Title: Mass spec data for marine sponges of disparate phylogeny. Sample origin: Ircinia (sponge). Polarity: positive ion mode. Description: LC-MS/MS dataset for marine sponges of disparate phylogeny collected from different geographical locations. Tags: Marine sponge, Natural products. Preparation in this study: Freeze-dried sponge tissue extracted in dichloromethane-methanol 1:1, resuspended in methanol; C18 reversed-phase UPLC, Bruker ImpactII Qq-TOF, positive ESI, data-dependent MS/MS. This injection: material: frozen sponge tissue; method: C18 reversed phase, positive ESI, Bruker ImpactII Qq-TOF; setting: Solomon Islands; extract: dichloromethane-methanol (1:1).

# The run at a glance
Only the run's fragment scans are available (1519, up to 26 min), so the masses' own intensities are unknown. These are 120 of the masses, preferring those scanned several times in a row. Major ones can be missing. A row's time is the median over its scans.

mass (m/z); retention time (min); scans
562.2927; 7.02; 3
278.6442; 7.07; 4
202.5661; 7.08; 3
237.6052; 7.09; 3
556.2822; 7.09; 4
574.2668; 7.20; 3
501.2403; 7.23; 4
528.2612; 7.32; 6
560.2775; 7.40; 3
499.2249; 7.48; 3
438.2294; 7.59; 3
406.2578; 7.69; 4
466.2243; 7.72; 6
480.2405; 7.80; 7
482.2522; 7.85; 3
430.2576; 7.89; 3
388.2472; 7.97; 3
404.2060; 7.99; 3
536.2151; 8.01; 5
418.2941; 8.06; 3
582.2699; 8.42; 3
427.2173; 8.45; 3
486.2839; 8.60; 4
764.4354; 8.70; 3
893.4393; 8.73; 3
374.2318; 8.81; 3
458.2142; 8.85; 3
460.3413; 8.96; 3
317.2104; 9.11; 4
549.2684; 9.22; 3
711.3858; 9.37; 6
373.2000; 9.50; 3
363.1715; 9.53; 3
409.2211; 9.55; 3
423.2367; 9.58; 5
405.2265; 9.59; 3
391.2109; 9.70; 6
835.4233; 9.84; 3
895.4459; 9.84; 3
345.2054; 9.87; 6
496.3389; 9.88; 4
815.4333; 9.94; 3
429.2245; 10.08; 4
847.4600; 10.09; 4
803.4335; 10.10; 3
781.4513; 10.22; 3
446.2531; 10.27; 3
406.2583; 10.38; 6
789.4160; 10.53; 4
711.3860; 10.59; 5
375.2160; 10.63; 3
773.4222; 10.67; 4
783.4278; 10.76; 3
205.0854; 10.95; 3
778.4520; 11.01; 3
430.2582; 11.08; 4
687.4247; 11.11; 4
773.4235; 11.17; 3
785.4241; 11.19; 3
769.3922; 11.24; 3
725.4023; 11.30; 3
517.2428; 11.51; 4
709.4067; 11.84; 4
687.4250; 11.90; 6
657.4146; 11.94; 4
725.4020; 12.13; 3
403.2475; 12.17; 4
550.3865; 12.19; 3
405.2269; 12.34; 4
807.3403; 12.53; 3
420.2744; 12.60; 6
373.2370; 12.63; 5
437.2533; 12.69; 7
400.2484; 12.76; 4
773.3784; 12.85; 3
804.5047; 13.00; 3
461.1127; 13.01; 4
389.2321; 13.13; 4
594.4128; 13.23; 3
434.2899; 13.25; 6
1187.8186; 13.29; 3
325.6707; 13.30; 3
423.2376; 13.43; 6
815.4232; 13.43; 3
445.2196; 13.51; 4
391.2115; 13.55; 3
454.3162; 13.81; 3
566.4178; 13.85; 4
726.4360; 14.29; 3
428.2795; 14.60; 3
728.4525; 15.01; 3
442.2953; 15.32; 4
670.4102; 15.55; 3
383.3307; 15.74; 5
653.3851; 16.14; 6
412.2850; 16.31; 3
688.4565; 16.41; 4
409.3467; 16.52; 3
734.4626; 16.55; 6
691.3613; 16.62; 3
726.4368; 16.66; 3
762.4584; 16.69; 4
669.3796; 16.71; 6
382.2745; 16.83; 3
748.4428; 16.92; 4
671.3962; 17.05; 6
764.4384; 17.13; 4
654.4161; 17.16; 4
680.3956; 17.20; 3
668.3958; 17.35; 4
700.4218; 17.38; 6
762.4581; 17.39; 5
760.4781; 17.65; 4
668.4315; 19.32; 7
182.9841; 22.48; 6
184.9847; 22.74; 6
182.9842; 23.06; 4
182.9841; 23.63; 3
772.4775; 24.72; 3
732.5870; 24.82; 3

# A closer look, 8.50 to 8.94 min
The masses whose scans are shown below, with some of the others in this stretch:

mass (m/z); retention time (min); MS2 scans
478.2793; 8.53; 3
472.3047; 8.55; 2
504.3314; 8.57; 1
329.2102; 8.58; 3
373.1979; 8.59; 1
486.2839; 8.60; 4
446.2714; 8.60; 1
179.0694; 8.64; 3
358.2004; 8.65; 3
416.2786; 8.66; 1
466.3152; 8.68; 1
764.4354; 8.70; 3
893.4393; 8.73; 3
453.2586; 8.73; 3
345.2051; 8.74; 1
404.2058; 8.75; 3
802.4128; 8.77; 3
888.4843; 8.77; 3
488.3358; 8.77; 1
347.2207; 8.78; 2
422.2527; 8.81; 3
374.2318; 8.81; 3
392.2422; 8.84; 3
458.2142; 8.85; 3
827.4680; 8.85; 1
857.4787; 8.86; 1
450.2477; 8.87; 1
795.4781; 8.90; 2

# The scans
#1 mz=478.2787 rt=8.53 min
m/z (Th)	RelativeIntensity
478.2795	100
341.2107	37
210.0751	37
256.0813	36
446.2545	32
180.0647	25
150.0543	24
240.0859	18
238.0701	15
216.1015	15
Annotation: Ion formula probably C26H40NO7+.
Fragment ions: 478.2795 C26H40NO7+ (precursor); 446.2545 C25H36NO6+ (loss of CH4O); 341.2107 C22H29O3+; 256.0813 C11H14NO6+; 240.0859 C11H14NO5+; 238.0701 C11H12NO5+; 216.1015 C13H14NO2+; 210.0751 C10H12NO4+; 180.0647 C9H10NO3+; 150.0543 C8H8NO2+

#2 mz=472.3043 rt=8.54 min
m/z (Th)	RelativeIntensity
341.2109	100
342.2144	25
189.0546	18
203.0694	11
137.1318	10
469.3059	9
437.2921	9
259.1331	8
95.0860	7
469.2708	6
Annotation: Ion formula probably C26H43NNaO5+. This ion alone may not settle the call.
Fragment ions: 259.1331 C16H19O3+; 203.0694 C12H11O3+; 189.0546 C11H9O3+; 95.0860 C7H11+

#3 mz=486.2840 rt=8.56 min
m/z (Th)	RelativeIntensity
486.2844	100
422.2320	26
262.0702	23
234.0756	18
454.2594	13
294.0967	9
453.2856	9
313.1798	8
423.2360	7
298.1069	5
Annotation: Neutral losses: CH4O to 454.2594. Formula: undetermined. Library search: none.

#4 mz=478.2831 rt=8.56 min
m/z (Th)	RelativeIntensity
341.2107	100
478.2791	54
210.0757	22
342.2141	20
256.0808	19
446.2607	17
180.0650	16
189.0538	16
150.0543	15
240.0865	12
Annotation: Ion formula probably C26H40NO7+.
Fragment ions: 478.2791 C26H40NO7+ (precursor); 341.2107 C22H29O3+; 256.0808 C11H14NO6+; 240.0865 C11H14NO5+; 210.0757 C10H12NO4+; 189.0538 C11H9O3+; 180.0650 C9H10NO3+; 150.0543 C8H8NO2+

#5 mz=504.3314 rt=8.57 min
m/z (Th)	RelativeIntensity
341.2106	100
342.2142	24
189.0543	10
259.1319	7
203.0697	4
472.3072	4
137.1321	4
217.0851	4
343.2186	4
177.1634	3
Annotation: Ion formula probably C29H46NO6+.
Fragment ions: 472.3072 C28H42NO5+ (loss of CH4O); 341.2106 C22H29O3+; 259.1319 C16H19O3+; 203.0697 C12H11O3+; 189.0543 C11H9O3+

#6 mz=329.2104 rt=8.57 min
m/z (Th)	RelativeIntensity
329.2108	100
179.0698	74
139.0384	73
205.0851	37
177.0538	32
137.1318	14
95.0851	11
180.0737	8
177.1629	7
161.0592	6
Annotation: Composition C21H29O3+; not identified further.
Fragment ions: 329.2108 C21H29O3+ (precursor); 205.0851 C12H13O3+; 179.0698 C10H11O3+; 177.0538 C10H9O3+; 161.0592 C10H9O2+; 139.0384 C7H7O3+; 95.0851 C7H11+

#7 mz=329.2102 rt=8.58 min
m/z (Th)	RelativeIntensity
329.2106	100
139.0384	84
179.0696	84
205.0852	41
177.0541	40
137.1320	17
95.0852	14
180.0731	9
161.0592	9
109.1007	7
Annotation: Composition C21H29O3+; not identified further.
Fragment ions: 329.2106 C21H29O3+ (precursor); 205.0852 C12H13O3+; 179.0696 C10H11O3+; 177.0541 C10H9O3+; 161.0592 C10H9O2+; 139.0384 C7H7O3+; 109.1007 C8H13+; 95.0852 C7H11+

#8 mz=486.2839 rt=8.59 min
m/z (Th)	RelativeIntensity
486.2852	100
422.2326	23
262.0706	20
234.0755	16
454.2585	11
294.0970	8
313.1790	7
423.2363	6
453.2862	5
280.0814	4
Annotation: Neutral losses: CH4O to 454.2585. Formula: undetermined. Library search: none.

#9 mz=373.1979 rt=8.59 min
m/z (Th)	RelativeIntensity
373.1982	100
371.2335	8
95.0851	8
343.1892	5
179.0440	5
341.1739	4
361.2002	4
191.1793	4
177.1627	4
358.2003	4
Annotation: Ion C20H30NaO5+, likely [M+Na]+ of C20H30O5; structure open.
Fragment ions: 373.1982 C20H30NaO5+ (precursor); 343.1892 C19H28NaO4+ (loss of CH2O); 341.1739 C19H26NaO4+ (loss of CH4O); 191.1793 C14H23+; 95.0851 C7H11+

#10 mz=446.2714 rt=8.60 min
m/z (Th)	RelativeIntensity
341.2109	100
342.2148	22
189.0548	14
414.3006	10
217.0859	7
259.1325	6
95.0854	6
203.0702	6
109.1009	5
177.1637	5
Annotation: Small ions: 109.1009 C8H13+, 95.0854 C7H11+. Formula: undetermined. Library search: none.

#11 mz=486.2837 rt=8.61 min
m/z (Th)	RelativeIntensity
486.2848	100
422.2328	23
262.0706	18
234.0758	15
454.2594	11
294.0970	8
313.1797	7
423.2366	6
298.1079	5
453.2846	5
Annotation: Neutral losses: CH4O to 454.2594. Ranked ion formulas (unconfirmed): C28H40NO6+ 0.47. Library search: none.

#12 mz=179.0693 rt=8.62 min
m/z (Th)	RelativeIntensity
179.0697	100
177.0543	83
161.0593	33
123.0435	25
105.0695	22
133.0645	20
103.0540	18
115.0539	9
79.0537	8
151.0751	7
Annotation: Composition C10H11O3+; not identified further.
Fragment ions: 179.0697 C10H11O3+ (precursor); 161.0593 C10H9O2+ (loss of H2O); 151.0751 C9H11O2+ (loss of CO); 133.0645 C9H9O+ (loss of CH2O2); 123.0435 C7H7O2+ (loss of C3H4O); 115.0539 C9H7+ (loss of CH2O2 + H2O); 105.0695 C8H9+ (loss of C2H2O3); 103.0540 C8H7+ (loss of C2H4O3); 79.0537 C6H7+

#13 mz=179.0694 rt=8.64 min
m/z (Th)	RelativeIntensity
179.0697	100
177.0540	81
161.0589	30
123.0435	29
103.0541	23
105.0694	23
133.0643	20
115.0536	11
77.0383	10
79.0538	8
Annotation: Composition C10H11O3+; not identified further.
Fragment ions: 179.0697 C10H11O3+ (precursor); 161.0589 C10H9O2+ (loss of H2O); 133.0643 C9H9O+ (loss of CH2O2); 123.0435 C7H7O2+ (loss of C3H4O); 115.0536 C9H7+ (loss of CH2O2 + H2O); 105.0694 C8H9+ (loss of C2H2O3); 103.0541 C8H7+ (loss of C2H4O3); 79.0538 C6H7+; 77.0383 C6H5+

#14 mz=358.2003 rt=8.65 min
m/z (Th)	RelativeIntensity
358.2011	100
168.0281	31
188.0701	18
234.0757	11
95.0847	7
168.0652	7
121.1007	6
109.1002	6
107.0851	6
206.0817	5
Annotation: Composition C21H28NO4+; not identified further.
Fragment ions: 358.2011 C21H28NO4+ (precursor); 234.0757 C12H12NO4+; 206.0817 C11H12NO3+; 188.0701 C11H10NO2+; 168.0652 C8H10NO3+; 168.0281 C7H6NO4+; 121.1007 C9H13+; 109.1002 C8H13+; 107.0851 C8H11+; 95.0847 C7H11+

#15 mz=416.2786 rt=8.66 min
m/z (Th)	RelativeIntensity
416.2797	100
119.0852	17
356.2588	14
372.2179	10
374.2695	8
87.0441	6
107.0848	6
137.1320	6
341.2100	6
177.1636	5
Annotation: Ion C25H38NO4+, likely [M+H]+ of C25H37NO4; structure open.
Fragment ions: 416.2797 C25H38NO4+ (precursor); 374.2695 C23H36NO3+ (loss of C2H2O); 372.2179 C22H30NO4+ (loss of C3H8); 356.2588 C23H34NO2+ (loss of C2H4O2); 341.2100 C22H29O3+ (loss of C3H9NO); 119.0852 C9H11+; 107.0848 C8H11+; 87.0441 C4H7O2+
Candidates for C25H37NO4 [M+H]+, with the chance of each: CC(=O)OCC1(C)CCCC2(C)C1CCC1(C)C3=CCN(CC(=O)O)C=C3CCC12, p=0.12; none of these, p=0.88

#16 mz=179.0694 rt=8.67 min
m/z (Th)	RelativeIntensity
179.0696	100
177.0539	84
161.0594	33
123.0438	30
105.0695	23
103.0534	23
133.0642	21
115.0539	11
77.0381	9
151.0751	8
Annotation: Composition C10H11O3+; not identified further.
Fragment ions: 179.0696 C10H11O3+ (precursor); 161.0594 C10H9O2+ (loss of H2O); 151.0751 C9H11O2+ (loss of CO); 133.0642 C9H9O+ (loss of CH2O2); 123.0438 C7H7O2+ (loss of C3H4O); 115.0539 C9H7+ (loss of CH2O2 + H2O); 105.0695 C8H9+ (loss of C2H2O3); 103.0534 C8H7+ (loss of C2H4O3); 77.0381 C6H5+

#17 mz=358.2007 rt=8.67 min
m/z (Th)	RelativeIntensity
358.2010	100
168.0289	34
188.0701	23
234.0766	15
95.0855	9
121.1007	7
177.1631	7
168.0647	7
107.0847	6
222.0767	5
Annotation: Composition C21H28NO4+; not identified further.
Fragment ions: 358.2010 C21H28NO4+ (precursor); 234.0766 C12H12NO4+; 222.0767 C11H12NO4+; 188.0701 C11H10NO2+; 168.0647 C8H10NO3+; 168.0289 C7H6NO4+; 121.1007 C9H13+; 107.0847 C8H11+; 95.0855 C7H11+

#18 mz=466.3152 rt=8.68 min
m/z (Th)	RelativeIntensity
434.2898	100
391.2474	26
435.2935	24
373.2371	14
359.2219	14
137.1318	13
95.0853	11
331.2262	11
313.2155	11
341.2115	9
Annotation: Ion C26H44NO6+, likely [M+H]+ of C26H43NO6; structure open.
Fragment ions: 434.2898 C25H40NO5+ (loss of CH4O); 391.2474 C23H35O5+ (loss of C3H9NO); 373.2371 C23H33O4+; 331.2262 C21H31O3+; 95.0853 C7H11+

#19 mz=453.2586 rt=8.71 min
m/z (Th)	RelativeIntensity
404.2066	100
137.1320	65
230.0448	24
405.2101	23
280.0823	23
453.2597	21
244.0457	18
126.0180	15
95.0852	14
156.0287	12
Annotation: Ranked ion formulas (unconfirmed): C23H37N2O7+ 0.64. Assuming C23H37N2O7+: fragment formulas: 404.2066 C22H30NO6+, 280.0823 C13H14NO6+, 244.0457 C9H10NO7+, 230.0448 C12H8NO4+, 156.0287 C6H6NO4+, 126.0180 C5H4NO3+, 95.0852 C7H11+. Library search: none.

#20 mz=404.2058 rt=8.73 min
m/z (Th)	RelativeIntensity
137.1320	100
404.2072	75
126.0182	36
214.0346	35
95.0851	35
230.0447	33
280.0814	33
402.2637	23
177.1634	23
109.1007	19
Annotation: Ion C22H30NO6+, likely [M+H]+ of C22H29NO6; structure open.
Fragment ions: 404.2072 C22H30NO6+ (precursor); 280.0814 C13H14NO6+; 230.0447 C12H8NO4+; 214.0346 C8H8NO6+; 126.0182 C5H4NO3+; 109.1007 C8H13+; 95.0851 C7H11+

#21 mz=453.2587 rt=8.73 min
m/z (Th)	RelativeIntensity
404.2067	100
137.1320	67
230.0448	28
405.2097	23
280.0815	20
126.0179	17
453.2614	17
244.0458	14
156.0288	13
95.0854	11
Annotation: Ranked ion formulas (unconfirmed): C23H37N2O7+ 0.61. Assuming C23H37N2O7+: fragment formulas: 404.2067 C22H30NO6+, 280.0815 C13H14NO6+, 244.0458 C9H10NO7+, 230.0448 C12H8NO4+, 156.0288 C6H6NO4+, 126.0179 C5H4NO3+, 95.0854 C7H11+. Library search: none.

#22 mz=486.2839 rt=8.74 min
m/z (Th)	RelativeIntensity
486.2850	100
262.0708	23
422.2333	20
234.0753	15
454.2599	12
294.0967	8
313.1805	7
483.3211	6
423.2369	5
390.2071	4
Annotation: Neutral losses: CH4O to 454.2599. Ranked ion formulas (unconfirmed): C28H40NO6+ 0.50. Assuming C28H40NO6+: fragment formulas: 454.2599 C27H36NO5+, 422.2333 C26H32NO4+, 390.2071 C25H28NO3+, 313.1805 C20H25O3+, 294.0967 C14H16NO6+, 262.0708 C13H12NO5+, 234.0753 C12H12NO4+. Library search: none.

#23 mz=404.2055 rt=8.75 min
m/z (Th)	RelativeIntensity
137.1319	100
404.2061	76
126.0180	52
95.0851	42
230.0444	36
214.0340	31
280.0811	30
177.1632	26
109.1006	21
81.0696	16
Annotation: Ion C22H30NO6+, likely [M+H]+ of C22H29NO6; structure open.
Fragment ions: 404.2061 C22H30NO6+ (precursor); 280.0811 C13H14NO6+; 230.0444 C12H8NO4+; 214.0340 C8H8NO6+; 126.0180 C5H4NO3+; 109.1006 C8H13+; 95.0851 C7H11+; 81.0696 C6H9+

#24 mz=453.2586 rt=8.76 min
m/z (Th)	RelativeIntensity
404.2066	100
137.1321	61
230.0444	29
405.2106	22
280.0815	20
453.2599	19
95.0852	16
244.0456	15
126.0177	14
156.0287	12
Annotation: Ranked ion formulas (unconfirmed): C23H37N2O7+ 0.69. Assuming C23H37N2O7+: peaks explained: 404.2066 C22H30NO6+, 280.0815 C13H14NO6+, 244.0456 C9H10NO7+, 230.0444 C12H8NO4+, 156.0287 C6H6NO4+, 126.0177 C5H4NO3+, 95.0852 C7H11+. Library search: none.

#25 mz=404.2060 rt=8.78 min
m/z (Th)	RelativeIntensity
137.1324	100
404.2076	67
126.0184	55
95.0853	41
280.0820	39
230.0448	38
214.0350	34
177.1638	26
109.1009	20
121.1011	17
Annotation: Ion C22H30NO6+, likely [M+H]+ of C22H29NO6; structure open.
Fragment ions: 404.2076 C22H30NO6+ (precursor); 280.0820 C13H14NO6+; 230.0448 C12H8NO4+; 214.0350 C8H8NO6+; 126.0184 C5H4NO3+; 121.1011 C9H13+; 109.1009 C8H13+; 95.0853 C7H11+

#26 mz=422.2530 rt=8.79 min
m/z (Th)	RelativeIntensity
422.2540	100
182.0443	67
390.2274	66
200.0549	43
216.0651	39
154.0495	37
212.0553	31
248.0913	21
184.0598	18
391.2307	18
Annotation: Ion C23H36NO6+, likely [M+H]+ of C23H35NO6; structure open.
Fragment ions: 422.2540 C23H36NO6+ (precursor); 390.2274 C22H32NO5+ (loss of CH4O); 248.0913 C13H14NO4+; 216.0651 C12H10NO3+; 212.0553 C9H10NO5+; 200.0549 C8H10NO5+; 184.0598 C8H10NO4+; 182.0443 C8H8NO4+; 154.0495 C7H8NO3+

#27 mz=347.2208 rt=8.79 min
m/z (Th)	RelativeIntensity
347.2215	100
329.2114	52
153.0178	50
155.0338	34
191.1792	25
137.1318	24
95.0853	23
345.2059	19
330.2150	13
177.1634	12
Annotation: Ion C21H31O4+, likely [M+H]+ of C21H30O4; structure open.
Fragment ions: 347.2215 C21H31O4+ (precursor); 329.2114 C21H29O3+ (loss of H2O); 191.1792 C14H23+; 155.0338 C7H7O4+; 153.0178 C7H5O4+; 95.0853 C7H11+
Candidates for C21H30O4 [M+H]+, with the chance of each: CC1CCC2C(C)(C)CCCC2(C)C1=Cc1c(O)c(O)cc(O)c1O, p=0.07; CC1(C)CCCC2(C)C1CCC1(C)Oc3cc(O)c(O)cc3C(O)C12, p=0.07; none of these, p=0.86

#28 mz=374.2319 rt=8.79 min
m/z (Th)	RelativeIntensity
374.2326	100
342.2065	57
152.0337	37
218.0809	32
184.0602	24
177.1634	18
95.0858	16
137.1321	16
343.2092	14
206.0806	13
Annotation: Ion C22H32NO4+, likely [M+H]+ of C22H31NO4; structure open.
Fragment ions: 374.2326 C22H32NO4+ (precursor); 342.2065 C21H28NO3+ (loss of CH4O); 218.0809 C12H12NO3+; 206.0806 C11H12NO3+; 184.0602 C8H10NO4+; 152.0337 C7H6NO3+; 95.0858 C7H11+

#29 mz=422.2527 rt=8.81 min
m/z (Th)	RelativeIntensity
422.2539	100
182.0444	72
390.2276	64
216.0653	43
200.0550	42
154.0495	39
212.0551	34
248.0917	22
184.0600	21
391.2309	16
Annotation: Ion C23H36NO6+, likely [M+H]+ of C23H35NO6; structure open.
Fragment ions: 422.2539 C23H36NO6+ (precursor); 390.2276 C22H32NO5+ (loss of CH4O); 248.0917 C13H14NO4+; 216.0653 C12H10NO3+; 212.0551 C9H10NO5+; 200.0550 C8H10NO5+; 184.0600 C8H10NO4+; 182.0444 C8H8NO4+; 154.0495 C7H8NO3+

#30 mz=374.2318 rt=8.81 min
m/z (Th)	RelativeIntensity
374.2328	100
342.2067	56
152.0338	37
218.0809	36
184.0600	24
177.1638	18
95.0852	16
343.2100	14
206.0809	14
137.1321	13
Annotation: Ion C22H32NO4+, likely [M+H]+ of C22H31NO4; structure open.
Fragment ions: 374.2328 C22H32NO4+ (precursor); 342.2067 C21H28NO3+ (loss of CH4O); 218.0809 C12H12NO3+; 206.0809 C11H12NO3+; 184.0600 C8H10NO4+; 152.0338 C7H6NO3+; 95.0852 C7H11+

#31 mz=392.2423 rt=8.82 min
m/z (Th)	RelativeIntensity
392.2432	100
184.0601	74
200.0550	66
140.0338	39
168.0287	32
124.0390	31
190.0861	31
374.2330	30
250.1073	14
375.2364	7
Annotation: Ion formula probably C22H34NO5+.
Fragment ions: 392.2432 C22H34NO5+ (precursor); 374.2330 C22H32NO4+ (loss of H2O); 250.1073 C13H16NO4+; 200.0550 C8H10NO5+; 190.0861 C11H12NO2+; 184.0601 C8H10NO4+; 168.0287 C7H6NO4+; 140.0338 C6H6NO3+; 124.0390 C6H6NO2+

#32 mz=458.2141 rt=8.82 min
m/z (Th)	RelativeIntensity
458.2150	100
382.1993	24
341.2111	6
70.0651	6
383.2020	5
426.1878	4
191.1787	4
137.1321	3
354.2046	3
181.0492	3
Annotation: Neutral losses: CH4O to 426.1878. Small ions: 70.0651 C4H8N+. Ranked ion formulas (unconfirmed): C23H33NNaO7+ 0.29. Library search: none.

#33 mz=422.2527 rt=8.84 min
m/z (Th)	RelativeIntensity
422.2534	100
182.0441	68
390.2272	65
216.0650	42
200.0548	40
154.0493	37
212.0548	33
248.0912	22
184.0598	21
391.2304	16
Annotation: Ion C23H36NO6+, likely [M+H]+ of C23H35NO6; structure open.
Fragment ions: 422.2534 C23H36NO6+ (precursor); 390.2272 C22H32NO5+ (loss of CH4O); 248.0912 C13H14NO4+; 216.0650 C12H10NO3+; 212.0548 C9H10NO5+; 200.0548 C8H10NO5+; 184.0598 C8H10NO4+; 182.0441 C8H8NO4+; 154.0493 C7H8NO3+

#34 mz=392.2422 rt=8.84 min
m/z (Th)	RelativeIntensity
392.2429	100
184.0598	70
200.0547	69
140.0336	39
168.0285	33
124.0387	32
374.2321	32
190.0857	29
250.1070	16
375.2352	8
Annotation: Ion formula probably C22H34NO5+.
Fragment ions: 392.2429 C22H34NO5+ (precursor); 374.2321 C22H32NO4+ (loss of H2O); 250.1070 C13H16NO4+; 200.0547 C8H10NO5+; 190.0857 C11H12NO2+; 184.0598 C8H10NO4+; 168.0285 C7H6NO4+; 140.0336 C6H6NO3+; 124.0387 C6H6NO2+

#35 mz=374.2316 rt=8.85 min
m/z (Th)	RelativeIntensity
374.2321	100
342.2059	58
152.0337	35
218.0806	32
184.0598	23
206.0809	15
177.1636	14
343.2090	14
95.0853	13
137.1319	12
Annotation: Ion C22H32NO4+, likely [M+H]+ of C22H31NO4; structure open.
Fragment ions: 374.2321 C22H32NO4+ (precursor); 342.2059 C21H28NO3+ (loss of CH4O); 218.0806 C12H12NO3+; 206.0809 C11H12NO3+; 184.0598 C8H10NO4+; 152.0337 C7H6NO3+; 95.0853 C7H11+

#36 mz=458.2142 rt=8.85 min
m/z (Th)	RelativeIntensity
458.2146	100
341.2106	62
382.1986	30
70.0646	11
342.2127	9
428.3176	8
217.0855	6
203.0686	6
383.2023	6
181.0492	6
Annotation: Small ions: 70.0646 C4H8N+. Formula: undetermined. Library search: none.

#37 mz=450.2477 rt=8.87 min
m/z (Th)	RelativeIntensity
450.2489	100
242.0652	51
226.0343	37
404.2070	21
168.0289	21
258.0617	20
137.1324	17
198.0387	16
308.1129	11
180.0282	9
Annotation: Neutral losses: C2H6O to 404.2070. Ranked ion formulas (unconfirmed): C24H36NO7+ 0.56. Assuming C24H36NO7+: peaks explained: 404.2070 C22H30NO6+, 308.1129 C15H18NO6+, 258.0617 C10H12NO7+, 242.0652 C10H12NO6+, 226.0343 C9H8NO6+, 198.0387 C8H8NO5+, 180.0282 C8H6NO4+, 168.0289 C7H6NO4+. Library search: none.

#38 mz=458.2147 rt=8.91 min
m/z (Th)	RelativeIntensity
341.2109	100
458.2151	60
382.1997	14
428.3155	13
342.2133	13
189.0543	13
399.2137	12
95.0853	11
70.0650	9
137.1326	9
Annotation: Small ions: 95.0853 C7H11+, 70.0650 C4H8N+. Ranked ion formulas (unconfirmed): C18H37NO10P+ 0.15; C25H32NO7+ 0.08. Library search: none.

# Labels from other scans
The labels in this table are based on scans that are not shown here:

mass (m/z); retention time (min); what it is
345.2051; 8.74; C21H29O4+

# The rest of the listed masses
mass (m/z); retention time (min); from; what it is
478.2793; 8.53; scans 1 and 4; tentatively C26H40NO7+
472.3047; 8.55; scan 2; tentatively C26H43NNaO5+
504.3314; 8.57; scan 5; tentatively C29H46NO6+
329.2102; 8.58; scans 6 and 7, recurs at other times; C21H29O3+ (perhaps background, or a peak's tail)
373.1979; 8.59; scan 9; probably C20H30O5 [M+Na]+
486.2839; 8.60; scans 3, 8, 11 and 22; unknown
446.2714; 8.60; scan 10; unknown
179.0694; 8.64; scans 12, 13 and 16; C10H11O3+
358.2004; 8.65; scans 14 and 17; C21H28NO4+
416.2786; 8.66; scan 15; probably C25H37NO4 [M+H]+
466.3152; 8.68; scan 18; probably C26H43NO6 [M+H]+
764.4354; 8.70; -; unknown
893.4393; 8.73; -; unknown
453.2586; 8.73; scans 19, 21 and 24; unknown
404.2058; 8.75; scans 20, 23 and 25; probably C22H29NO6 [M+H]+
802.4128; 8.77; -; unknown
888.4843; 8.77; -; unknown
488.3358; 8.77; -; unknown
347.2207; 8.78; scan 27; probably C21H30O4 [M+H]+
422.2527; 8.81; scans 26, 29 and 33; probably C23H35NO6 [M+H]+
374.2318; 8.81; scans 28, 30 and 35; probably C22H31NO4 [M+H]+
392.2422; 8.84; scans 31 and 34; tentatively C22H34NO5+
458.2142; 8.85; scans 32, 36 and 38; unknown
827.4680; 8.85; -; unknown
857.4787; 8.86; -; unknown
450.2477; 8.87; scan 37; unknown
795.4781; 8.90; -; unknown